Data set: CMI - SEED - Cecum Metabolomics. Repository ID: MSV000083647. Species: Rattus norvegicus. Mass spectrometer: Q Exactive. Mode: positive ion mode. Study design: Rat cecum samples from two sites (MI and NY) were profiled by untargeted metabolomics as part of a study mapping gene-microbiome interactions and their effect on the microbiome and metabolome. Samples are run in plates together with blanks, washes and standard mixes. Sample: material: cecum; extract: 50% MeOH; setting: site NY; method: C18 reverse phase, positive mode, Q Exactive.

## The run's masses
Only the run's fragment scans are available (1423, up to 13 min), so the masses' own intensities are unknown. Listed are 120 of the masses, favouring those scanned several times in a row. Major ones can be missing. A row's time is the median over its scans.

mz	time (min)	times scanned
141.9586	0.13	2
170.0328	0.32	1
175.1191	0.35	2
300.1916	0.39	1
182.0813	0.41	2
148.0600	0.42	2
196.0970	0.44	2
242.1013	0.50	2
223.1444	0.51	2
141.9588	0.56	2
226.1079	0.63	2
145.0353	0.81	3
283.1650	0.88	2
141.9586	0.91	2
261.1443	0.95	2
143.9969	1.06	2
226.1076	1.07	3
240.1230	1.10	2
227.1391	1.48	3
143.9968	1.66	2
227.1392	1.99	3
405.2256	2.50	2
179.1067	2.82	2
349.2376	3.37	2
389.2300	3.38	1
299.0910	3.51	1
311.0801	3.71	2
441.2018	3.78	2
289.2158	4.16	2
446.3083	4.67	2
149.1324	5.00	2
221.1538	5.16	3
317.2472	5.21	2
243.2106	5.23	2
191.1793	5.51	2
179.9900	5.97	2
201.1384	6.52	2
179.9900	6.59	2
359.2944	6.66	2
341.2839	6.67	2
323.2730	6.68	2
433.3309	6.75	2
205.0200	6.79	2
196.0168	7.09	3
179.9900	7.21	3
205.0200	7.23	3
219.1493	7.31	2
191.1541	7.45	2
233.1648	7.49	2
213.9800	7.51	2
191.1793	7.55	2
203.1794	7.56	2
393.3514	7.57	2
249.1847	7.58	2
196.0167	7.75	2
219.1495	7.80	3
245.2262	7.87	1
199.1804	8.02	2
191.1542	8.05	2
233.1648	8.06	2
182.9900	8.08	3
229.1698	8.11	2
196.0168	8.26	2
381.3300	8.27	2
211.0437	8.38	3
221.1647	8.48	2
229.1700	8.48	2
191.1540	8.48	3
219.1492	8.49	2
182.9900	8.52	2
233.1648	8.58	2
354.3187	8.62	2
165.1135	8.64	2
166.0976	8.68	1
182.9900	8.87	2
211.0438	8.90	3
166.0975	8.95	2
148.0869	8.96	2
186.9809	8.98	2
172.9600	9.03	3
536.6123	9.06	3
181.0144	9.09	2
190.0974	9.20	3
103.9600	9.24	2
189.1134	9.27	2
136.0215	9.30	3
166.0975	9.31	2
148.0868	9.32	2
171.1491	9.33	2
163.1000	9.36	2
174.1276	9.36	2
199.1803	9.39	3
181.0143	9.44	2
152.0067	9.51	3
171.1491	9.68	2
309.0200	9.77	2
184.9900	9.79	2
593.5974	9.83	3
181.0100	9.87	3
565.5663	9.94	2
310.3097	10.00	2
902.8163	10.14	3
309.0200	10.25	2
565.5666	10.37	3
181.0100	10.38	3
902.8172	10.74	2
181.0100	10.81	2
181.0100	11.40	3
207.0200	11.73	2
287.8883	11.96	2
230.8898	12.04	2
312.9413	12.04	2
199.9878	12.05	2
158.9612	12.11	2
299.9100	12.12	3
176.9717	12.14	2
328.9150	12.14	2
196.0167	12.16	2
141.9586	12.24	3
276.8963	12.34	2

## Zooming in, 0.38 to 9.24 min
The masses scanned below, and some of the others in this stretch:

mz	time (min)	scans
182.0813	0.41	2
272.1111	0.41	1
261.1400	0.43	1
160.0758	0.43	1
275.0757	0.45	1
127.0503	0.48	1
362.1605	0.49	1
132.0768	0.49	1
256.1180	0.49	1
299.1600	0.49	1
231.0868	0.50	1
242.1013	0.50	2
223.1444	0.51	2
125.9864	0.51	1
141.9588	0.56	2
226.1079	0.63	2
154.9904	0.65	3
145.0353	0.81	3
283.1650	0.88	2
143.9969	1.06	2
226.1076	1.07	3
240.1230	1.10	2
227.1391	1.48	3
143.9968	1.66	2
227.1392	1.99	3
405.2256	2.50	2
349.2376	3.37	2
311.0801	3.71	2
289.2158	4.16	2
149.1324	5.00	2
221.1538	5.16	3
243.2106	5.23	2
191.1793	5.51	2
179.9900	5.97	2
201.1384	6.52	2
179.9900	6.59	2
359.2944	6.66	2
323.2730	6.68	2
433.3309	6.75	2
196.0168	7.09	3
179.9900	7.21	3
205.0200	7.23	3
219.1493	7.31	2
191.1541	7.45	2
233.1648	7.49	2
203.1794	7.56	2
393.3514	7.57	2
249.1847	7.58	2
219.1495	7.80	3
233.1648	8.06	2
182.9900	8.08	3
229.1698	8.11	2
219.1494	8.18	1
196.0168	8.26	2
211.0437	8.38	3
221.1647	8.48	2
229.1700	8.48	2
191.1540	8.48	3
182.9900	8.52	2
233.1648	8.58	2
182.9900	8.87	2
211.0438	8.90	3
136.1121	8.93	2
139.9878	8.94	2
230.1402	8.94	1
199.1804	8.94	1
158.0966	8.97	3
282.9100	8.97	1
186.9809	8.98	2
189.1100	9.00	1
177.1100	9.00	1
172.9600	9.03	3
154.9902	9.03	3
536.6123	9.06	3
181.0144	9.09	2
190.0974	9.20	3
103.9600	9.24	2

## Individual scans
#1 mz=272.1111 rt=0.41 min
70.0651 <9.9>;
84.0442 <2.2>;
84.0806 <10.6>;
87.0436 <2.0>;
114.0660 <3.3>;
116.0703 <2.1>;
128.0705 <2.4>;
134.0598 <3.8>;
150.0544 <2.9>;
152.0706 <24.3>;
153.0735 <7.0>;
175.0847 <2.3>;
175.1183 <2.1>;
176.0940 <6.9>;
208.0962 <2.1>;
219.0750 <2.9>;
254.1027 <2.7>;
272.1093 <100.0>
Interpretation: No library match. Formula: undetermined. By mass alone: 152.0706 C8H10NO2+, 128.0705 C6H10NO2+, 116.0703 C5H10NO2+, 114.0660 C4H8N3O+, 87.0436 C4H7O2+, 84.0806 C5H10N+, 84.0442 C4H6NO+, 70.0651 C4H8N+. Often a marker: 84.0806 (lysine or pipecolate immonium), 70.0651 (proline immonium); isomers are possible.

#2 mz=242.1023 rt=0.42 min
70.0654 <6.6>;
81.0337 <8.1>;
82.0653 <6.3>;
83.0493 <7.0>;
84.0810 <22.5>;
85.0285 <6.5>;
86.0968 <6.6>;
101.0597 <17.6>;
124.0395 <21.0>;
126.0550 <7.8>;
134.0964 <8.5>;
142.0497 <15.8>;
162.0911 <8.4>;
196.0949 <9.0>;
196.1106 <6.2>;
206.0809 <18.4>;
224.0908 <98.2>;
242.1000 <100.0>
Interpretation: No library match. Tentative formulas, best first: C11H16NO5+, score 0.93. The first would be C11H15NO5 as [M+H]+. Assuming C11H16NO5+: peaks explained: 224.0908 C11H14NO4+, 206.0809 C11H12NO3+, 162.0911 C10H12NO+, 142.0497 C6H8NO3+, 134.0964 C9H12N+, 126.0550 C6H8NO2+, 124.0395 C6H6NO2+, 101.0597 C5H9O2+, 86.0968 C5H12N+, 85.0285 C4H5O2+, 84.0810 C5H10N+, 83.0493 C5H7O+, 82.0653 C5H8N+, 81.0337 C5H5O+, 70.0654 C4H8N+. Losses from the precursor: H2O to 224.0908, 2 H2O to 206.0809.

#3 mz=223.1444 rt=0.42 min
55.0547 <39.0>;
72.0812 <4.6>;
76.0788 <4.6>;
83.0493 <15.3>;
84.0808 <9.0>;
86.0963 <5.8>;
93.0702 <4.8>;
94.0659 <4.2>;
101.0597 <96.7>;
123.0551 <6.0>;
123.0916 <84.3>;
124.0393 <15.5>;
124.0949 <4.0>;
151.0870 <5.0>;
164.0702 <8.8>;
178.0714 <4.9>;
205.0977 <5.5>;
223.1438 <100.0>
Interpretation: Ion formula probably C12H19N2O2+.
Annotated peaks:
m/z 55.0547 C4H7+
m/z 72.0812 C4H10N+
m/z 83.0493 C5H7O+
m/z 84.0808 C5H10N+
m/z 86.0963 C5H12N+
m/z 93.0702 C7H9+
m/z 94.0659 C6H8N+
m/z 101.0597 C5H9O2+
m/z 123.0551 C6H7N2O+
m/z 123.0916 C7H11N2+
m/z 124.0393 C6H6NO2+ (loss of C6H13N)
m/z 151.0870 C8H11N2O+ (loss of C4H8O)
m/z 164.0702 C9H10NO2+ (loss of C3H9N)
m/z 223.1438 precursor

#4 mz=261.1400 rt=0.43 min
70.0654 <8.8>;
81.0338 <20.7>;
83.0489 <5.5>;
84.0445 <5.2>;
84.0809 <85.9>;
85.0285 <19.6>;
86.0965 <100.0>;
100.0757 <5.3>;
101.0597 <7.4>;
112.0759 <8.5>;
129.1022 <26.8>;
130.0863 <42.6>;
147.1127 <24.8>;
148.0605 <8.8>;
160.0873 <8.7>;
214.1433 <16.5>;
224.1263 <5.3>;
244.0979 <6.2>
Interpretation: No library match. Formula: undetermined. By mass alone: 147.1127 C6H15N2O2+, 112.0759 C6H10NO+, 86.0965 C5H12N+, 84.0809 C5H10N+, 84.0445 C4H6NO+, 70.0654 C4H8N+. Often a marker: 86.0965 (leucine or isoleucine immonium), 84.0809 (lysine or pipecolate immonium); isomers are possible.

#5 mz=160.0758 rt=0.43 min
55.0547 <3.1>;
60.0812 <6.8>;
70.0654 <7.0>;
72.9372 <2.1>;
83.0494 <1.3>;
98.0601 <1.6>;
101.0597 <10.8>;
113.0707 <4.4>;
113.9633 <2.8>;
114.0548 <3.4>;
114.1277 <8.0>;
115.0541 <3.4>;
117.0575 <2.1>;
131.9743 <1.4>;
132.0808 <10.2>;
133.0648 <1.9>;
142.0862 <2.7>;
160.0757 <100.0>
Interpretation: Ion C10H10NO+, likely [M+H]+ of C10H9NO; structure open.

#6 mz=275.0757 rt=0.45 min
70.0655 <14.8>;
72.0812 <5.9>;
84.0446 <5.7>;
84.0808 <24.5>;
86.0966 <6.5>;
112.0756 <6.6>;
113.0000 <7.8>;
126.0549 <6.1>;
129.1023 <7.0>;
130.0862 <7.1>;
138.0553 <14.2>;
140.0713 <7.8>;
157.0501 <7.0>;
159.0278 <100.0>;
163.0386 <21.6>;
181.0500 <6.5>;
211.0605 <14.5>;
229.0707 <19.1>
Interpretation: Tentatively Deoxyinosine, O=c1[nH]cnc2c1ncn2C1CC(O)C(CO)O1 (C10H12N4O4, [M+Na]+). This scan alone may not settle the call.
Annotated peaks:
m/z 70.0655 C4H8N+
m/z 72.0812 C4H10N+
m/z 84.0446 C4H6NO+
m/z 84.0808 C5H10N+
m/z 112.0756 C6H10NO+
m/z 126.0549 C6H8NO2+
m/z 138.0553 C7H8NO2+
m/z 140.0713 C7H10NO2+
m/z 159.0278 C5H4N4NaO+
Chance of each structure for C10H12N4O4 [M+Na]+:
0.62 Deoxyinosine, O=c1[nH]cnc2c1ncn2C1CC(O)C(CO)O1
0.38 not listed

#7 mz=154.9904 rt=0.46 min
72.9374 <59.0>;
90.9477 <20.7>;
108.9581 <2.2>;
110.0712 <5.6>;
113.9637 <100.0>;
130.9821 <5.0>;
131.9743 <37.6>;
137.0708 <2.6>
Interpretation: Reads as inorganic or metal-containing ion.

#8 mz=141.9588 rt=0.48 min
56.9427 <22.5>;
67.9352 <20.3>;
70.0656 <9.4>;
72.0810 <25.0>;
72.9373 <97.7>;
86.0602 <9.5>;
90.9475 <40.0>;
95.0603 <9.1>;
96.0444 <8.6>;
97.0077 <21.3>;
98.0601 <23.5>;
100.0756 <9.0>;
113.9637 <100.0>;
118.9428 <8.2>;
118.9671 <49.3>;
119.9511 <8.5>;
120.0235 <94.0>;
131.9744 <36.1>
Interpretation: Reads as inorganic or metal-containing ion.

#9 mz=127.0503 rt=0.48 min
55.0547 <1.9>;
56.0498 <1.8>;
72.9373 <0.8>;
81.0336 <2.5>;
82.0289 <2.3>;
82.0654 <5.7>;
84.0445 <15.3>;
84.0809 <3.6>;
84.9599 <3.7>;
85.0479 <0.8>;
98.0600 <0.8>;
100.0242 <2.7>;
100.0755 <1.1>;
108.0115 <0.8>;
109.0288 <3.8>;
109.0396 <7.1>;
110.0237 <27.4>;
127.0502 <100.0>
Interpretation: Likely Thymine, Cc1cnc(O)nc1O (C5H6N2O2, [M+H]+). Class: Diazines.
Annotated peaks:
m/z 55.0547 C4H7+ (loss of CN2O2)
m/z 56.0498 C3H6N+ (loss of C2HNO2)
m/z 82.0289 C4H4NO+ (loss of CH3NO)
m/z 84.0445 C4H6NO+ (loss of HNCO)
m/z 109.0396 C5H5N2O+ (loss of H2O)
m/z 110.0237 C5H4NO2+ (loss of NH3)
m/z 127.0502 precursor
Chance of each structure for C5H6N2O2 [M+H]+:
0.88 Thymine, Cc1cnc(O)nc1O
0.12 not listed

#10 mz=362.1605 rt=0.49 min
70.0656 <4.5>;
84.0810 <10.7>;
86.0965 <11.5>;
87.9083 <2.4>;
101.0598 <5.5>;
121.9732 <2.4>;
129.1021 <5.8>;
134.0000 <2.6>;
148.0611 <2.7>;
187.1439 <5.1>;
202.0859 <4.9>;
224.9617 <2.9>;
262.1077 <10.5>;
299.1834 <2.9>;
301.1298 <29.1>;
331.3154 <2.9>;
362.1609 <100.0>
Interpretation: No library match. Tentative formulas, best first: C19H24NO6+, score 0.35. By mass alone: 129.1021 C6H13N2O+, 101.0598 C5H9O2+, 86.0965 C5H12N+, 84.0810 C5H10N+, 70.0656 C4H8N+. Often a marker: 86.0965 (leucine or isoleucine immonium), 84.0810 (lysine or pipecolate immonium), 70.0656 (proline immonium); isomers are possible.

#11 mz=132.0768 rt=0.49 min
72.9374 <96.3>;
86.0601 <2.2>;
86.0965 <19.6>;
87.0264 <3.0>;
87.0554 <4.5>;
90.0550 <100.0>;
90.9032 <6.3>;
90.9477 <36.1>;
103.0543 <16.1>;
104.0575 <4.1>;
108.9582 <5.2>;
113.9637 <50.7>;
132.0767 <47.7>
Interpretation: Likely Creatine, CN(CC(=O)O)C(=N)N (C4H9N3O2, [M+H]+). Much of the strong signal is not assigned to this ion.

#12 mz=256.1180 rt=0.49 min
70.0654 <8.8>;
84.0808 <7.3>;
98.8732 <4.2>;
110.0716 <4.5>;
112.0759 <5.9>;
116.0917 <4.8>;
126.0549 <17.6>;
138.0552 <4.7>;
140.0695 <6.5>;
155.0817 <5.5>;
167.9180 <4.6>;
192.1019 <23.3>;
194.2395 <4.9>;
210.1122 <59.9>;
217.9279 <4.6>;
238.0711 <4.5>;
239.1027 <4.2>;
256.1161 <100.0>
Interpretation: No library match. Tentative formulas, best first: C12H18NO5+, score 0.90. The first would be C12H17NO5 as [M+H]+. Assuming C12H18NO5+: assigned product ions: 210.1122 C11H16NO3+, 192.1019 C11H14NO2+, 138.0552 C7H8NO2+, 126.0549 C6H8NO2+, 112.0759 C6H10NO+, 84.0808 C5H10N+, 70.0654 C4H8N+. Losses from the precursor: CH2O2 to 210.1122, CH2O2 + H2O to 192.1019.

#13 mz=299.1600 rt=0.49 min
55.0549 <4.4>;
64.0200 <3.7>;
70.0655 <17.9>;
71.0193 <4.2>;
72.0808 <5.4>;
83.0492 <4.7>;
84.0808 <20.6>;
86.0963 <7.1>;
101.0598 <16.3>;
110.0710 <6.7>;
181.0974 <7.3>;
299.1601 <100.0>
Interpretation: Ion formula probably C14H23N2O5+.
Annotated peaks:
m/z 55.0549 C4H7+
m/z 70.0655 C4H8N+
m/z 72.0808 C4H10N+
m/z 83.0492 C5H7O+
m/z 84.0808 C5H10N+
m/z 86.0963 C5H12N+
m/z 101.0598 C5H9O2+
m/z 181.0974 C9H13N2O2+
m/z 299.1601 precursor

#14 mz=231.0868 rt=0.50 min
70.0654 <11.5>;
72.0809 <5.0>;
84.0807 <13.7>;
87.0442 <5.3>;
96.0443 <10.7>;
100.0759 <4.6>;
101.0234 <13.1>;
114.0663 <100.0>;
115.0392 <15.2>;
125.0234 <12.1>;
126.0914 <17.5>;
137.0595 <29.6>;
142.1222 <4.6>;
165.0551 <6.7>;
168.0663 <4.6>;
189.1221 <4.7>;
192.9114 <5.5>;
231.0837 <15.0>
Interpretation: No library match. Formula: undetermined. By mass alone: 126.0914 C7H12NO+, 125.0234 C6H5O3+, 115.0392 C5H7O3+, 114.0663 C4H8N3O+, 101.0234 C4H5O3+, 96.0443 C5H6NO+, 87.0442 C4H7O2+, 84.0807 C5H10N+, 72.0809 C4H10N+, 70.0654 C4H8N+.

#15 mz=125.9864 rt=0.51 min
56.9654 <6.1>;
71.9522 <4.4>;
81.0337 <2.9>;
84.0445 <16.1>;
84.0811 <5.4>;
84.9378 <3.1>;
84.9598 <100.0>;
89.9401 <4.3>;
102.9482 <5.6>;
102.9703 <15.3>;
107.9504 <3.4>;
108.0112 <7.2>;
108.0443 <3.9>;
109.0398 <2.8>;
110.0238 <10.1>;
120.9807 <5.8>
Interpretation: Reads as calcium adduct ion (CaC3H4NO2+).

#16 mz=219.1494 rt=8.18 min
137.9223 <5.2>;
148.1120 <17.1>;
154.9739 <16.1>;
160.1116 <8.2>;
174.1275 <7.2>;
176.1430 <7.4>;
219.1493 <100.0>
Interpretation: Ion C13H19N2O+, likely [M+H]+ of C13H18N2O; structure open. This scan alone may not settle the call.
Annotated peaks:
m/z 148.1120 C10H14N+ (loss of C3H5NO)
m/z 160.1116 C11H14N+ (loss of C2H5NO)
m/z 174.1275 C12H16N+ (loss of CH3NO)
m/z 176.1430 C12H18N+ (loss of HNCO)
m/z 219.1493 precursor

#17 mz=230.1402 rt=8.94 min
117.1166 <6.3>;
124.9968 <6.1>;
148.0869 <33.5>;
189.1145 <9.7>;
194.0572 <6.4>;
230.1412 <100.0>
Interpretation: Ion formula probably C12H16N5+.
Annotated peaks:
m/z 148.0869 C8H10N3+ (loss of C4H6N2)
m/z 230.1412 precursor

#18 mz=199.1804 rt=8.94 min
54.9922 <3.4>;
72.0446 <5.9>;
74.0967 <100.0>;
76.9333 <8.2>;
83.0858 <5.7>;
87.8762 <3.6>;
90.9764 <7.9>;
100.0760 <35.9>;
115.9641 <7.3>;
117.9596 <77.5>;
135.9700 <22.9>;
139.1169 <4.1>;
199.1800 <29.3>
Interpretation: Ion C11H23N2O+, likely [M+H]+ of C11H22N2O; structure open. Class: Organic carbonic acids and derivatives.
Annotated peaks:
m/z 72.0446 C3H6NO+
m/z 74.0967 C4H12N+
m/z 83.0858 C6H11+
m/z 100.0760 C5H10NO+ (loss of C6H13N)
m/z 199.1800 precursor
Chance of each structure for C11H22N2O [M+H]+:
0.49 3-cyclohexyl-1,1-diethylurea, CCN(CC)C(=O)NC1CCCCC1
0.51 not listed

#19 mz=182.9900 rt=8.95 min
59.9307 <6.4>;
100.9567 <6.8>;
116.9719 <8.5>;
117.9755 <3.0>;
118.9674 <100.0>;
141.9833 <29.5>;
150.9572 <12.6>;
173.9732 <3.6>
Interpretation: Reads as inorganic or metal-containing ion.

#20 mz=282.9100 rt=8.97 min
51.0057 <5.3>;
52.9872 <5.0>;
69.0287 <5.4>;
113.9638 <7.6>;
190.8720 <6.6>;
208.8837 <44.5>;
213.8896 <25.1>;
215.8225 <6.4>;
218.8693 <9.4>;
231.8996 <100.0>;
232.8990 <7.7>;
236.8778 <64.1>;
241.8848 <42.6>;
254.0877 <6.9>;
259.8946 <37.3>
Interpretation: Reads as inorganic or metal-containing ion.

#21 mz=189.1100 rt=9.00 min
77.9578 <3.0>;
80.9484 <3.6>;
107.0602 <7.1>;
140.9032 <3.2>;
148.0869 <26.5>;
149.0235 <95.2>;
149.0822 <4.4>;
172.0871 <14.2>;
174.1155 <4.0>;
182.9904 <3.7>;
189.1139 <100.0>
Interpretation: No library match. Formula: undetermined. By mass alone: 107.0602 C6H7N2+.

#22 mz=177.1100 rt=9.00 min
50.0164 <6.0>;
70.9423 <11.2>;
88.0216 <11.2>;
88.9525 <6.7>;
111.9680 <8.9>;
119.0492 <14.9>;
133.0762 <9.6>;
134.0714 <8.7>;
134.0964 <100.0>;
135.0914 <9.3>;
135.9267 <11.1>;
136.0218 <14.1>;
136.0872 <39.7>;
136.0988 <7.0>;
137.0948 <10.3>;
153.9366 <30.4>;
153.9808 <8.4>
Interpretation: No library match. Formula: undetermined.

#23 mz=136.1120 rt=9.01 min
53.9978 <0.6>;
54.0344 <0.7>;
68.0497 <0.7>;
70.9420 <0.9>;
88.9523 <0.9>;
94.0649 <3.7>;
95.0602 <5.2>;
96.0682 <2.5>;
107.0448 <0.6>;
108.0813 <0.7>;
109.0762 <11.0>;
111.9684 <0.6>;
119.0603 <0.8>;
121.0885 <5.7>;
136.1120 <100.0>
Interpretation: The ion is C9H14N+.

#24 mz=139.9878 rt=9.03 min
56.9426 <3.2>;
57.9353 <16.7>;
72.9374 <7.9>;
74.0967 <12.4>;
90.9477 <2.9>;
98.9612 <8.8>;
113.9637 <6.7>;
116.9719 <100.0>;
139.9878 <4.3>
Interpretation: Reads as nickel adduct ion (NiC4H6N2+).

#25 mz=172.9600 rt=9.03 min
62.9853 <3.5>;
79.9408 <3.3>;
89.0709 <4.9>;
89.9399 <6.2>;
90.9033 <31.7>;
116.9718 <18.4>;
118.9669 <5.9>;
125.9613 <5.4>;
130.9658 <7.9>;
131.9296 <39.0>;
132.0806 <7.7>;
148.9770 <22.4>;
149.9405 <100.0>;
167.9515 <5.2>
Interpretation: Reads as inorganic or metal-containing ion.

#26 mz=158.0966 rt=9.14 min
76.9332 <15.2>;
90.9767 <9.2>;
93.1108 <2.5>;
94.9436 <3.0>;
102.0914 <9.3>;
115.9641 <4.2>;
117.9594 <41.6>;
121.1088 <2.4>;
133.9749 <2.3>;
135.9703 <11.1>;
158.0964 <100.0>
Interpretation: Reads as inorganic or metal-containing ion.

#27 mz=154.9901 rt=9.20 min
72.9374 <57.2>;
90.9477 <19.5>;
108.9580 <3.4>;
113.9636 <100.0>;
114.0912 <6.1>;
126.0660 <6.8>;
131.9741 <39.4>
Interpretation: Reads as inorganic or metal-containing ion.

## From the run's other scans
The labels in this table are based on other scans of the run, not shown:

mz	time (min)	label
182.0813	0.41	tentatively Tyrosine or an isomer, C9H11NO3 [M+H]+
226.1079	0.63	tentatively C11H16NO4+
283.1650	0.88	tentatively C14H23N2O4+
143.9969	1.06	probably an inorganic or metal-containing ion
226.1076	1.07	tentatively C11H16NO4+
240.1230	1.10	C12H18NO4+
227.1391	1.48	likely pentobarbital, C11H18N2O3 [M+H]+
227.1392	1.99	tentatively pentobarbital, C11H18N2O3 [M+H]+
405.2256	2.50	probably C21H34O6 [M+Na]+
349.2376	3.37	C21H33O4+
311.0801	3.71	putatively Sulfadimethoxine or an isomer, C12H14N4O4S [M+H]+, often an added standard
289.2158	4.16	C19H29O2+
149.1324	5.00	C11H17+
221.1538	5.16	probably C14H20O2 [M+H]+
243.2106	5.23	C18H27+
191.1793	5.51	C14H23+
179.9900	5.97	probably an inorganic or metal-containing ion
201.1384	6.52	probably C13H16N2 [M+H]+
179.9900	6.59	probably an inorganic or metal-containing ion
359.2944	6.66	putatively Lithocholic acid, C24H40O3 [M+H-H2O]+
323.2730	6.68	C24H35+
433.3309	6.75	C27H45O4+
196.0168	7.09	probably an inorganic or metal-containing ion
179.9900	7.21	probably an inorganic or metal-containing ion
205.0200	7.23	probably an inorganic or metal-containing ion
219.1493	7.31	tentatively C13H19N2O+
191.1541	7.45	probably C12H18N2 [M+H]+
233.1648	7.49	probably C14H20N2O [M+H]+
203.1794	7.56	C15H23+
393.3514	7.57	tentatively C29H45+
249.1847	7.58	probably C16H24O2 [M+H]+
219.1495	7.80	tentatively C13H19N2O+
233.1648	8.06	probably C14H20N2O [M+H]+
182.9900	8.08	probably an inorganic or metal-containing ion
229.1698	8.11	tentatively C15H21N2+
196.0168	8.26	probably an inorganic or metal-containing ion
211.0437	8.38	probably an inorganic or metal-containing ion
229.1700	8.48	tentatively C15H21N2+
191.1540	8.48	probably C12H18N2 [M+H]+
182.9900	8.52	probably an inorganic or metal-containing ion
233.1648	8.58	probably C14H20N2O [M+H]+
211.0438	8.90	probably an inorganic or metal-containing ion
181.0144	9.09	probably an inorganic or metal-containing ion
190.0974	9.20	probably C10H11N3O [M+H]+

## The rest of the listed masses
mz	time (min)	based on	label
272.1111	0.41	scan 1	unknown
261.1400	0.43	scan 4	unknown
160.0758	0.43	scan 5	probably C10H9NO [M+H]+
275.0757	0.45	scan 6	tentatively Deoxyinosine, C10H12N4O4 [M+Na]+
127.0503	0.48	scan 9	likely Thymine, C5H6N2O2 [M+H]+
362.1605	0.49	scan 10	unknown
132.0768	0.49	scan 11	likely Creatine, C4H9N3O2 [M+H]+ (the spectrum may be mixed)
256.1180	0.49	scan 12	unknown
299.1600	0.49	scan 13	tentatively C14H23N2O5+
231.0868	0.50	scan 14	unknown
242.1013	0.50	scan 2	unknown
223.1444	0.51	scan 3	tentatively C12H19N2O2+
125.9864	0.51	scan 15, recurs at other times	probably a calcium adduct ion (perhaps background, or a peak's tail)
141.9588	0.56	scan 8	probably an inorganic or metal-containing ion
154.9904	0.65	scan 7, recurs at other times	probably an inorganic or metal-containing ion (perhaps background, or a peak's tail)
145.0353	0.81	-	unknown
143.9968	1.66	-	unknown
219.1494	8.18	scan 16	probably C13H18N2O [M+H]+
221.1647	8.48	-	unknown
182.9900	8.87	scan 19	probably an inorganic or metal-containing ion
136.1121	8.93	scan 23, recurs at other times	probably C9H14N+ (perhaps background, or a peak's tail)
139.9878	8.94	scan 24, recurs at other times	probably a nickel adduct ion (perhaps background, or a peak's tail)
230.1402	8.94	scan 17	tentatively C12H16N5+
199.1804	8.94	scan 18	probably C11H22N2O [M+H]+
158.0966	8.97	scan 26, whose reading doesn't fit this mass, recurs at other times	unknown (perhaps background, or a peak's tail)
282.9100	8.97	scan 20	probably an inorganic or metal-containing ion
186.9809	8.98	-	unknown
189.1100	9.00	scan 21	unknown
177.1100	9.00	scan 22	unknown
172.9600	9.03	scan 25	probably an inorganic or metal-containing ion
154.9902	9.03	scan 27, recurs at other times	probably an inorganic or metal-containing ion (perhaps background, or a peak's tail)
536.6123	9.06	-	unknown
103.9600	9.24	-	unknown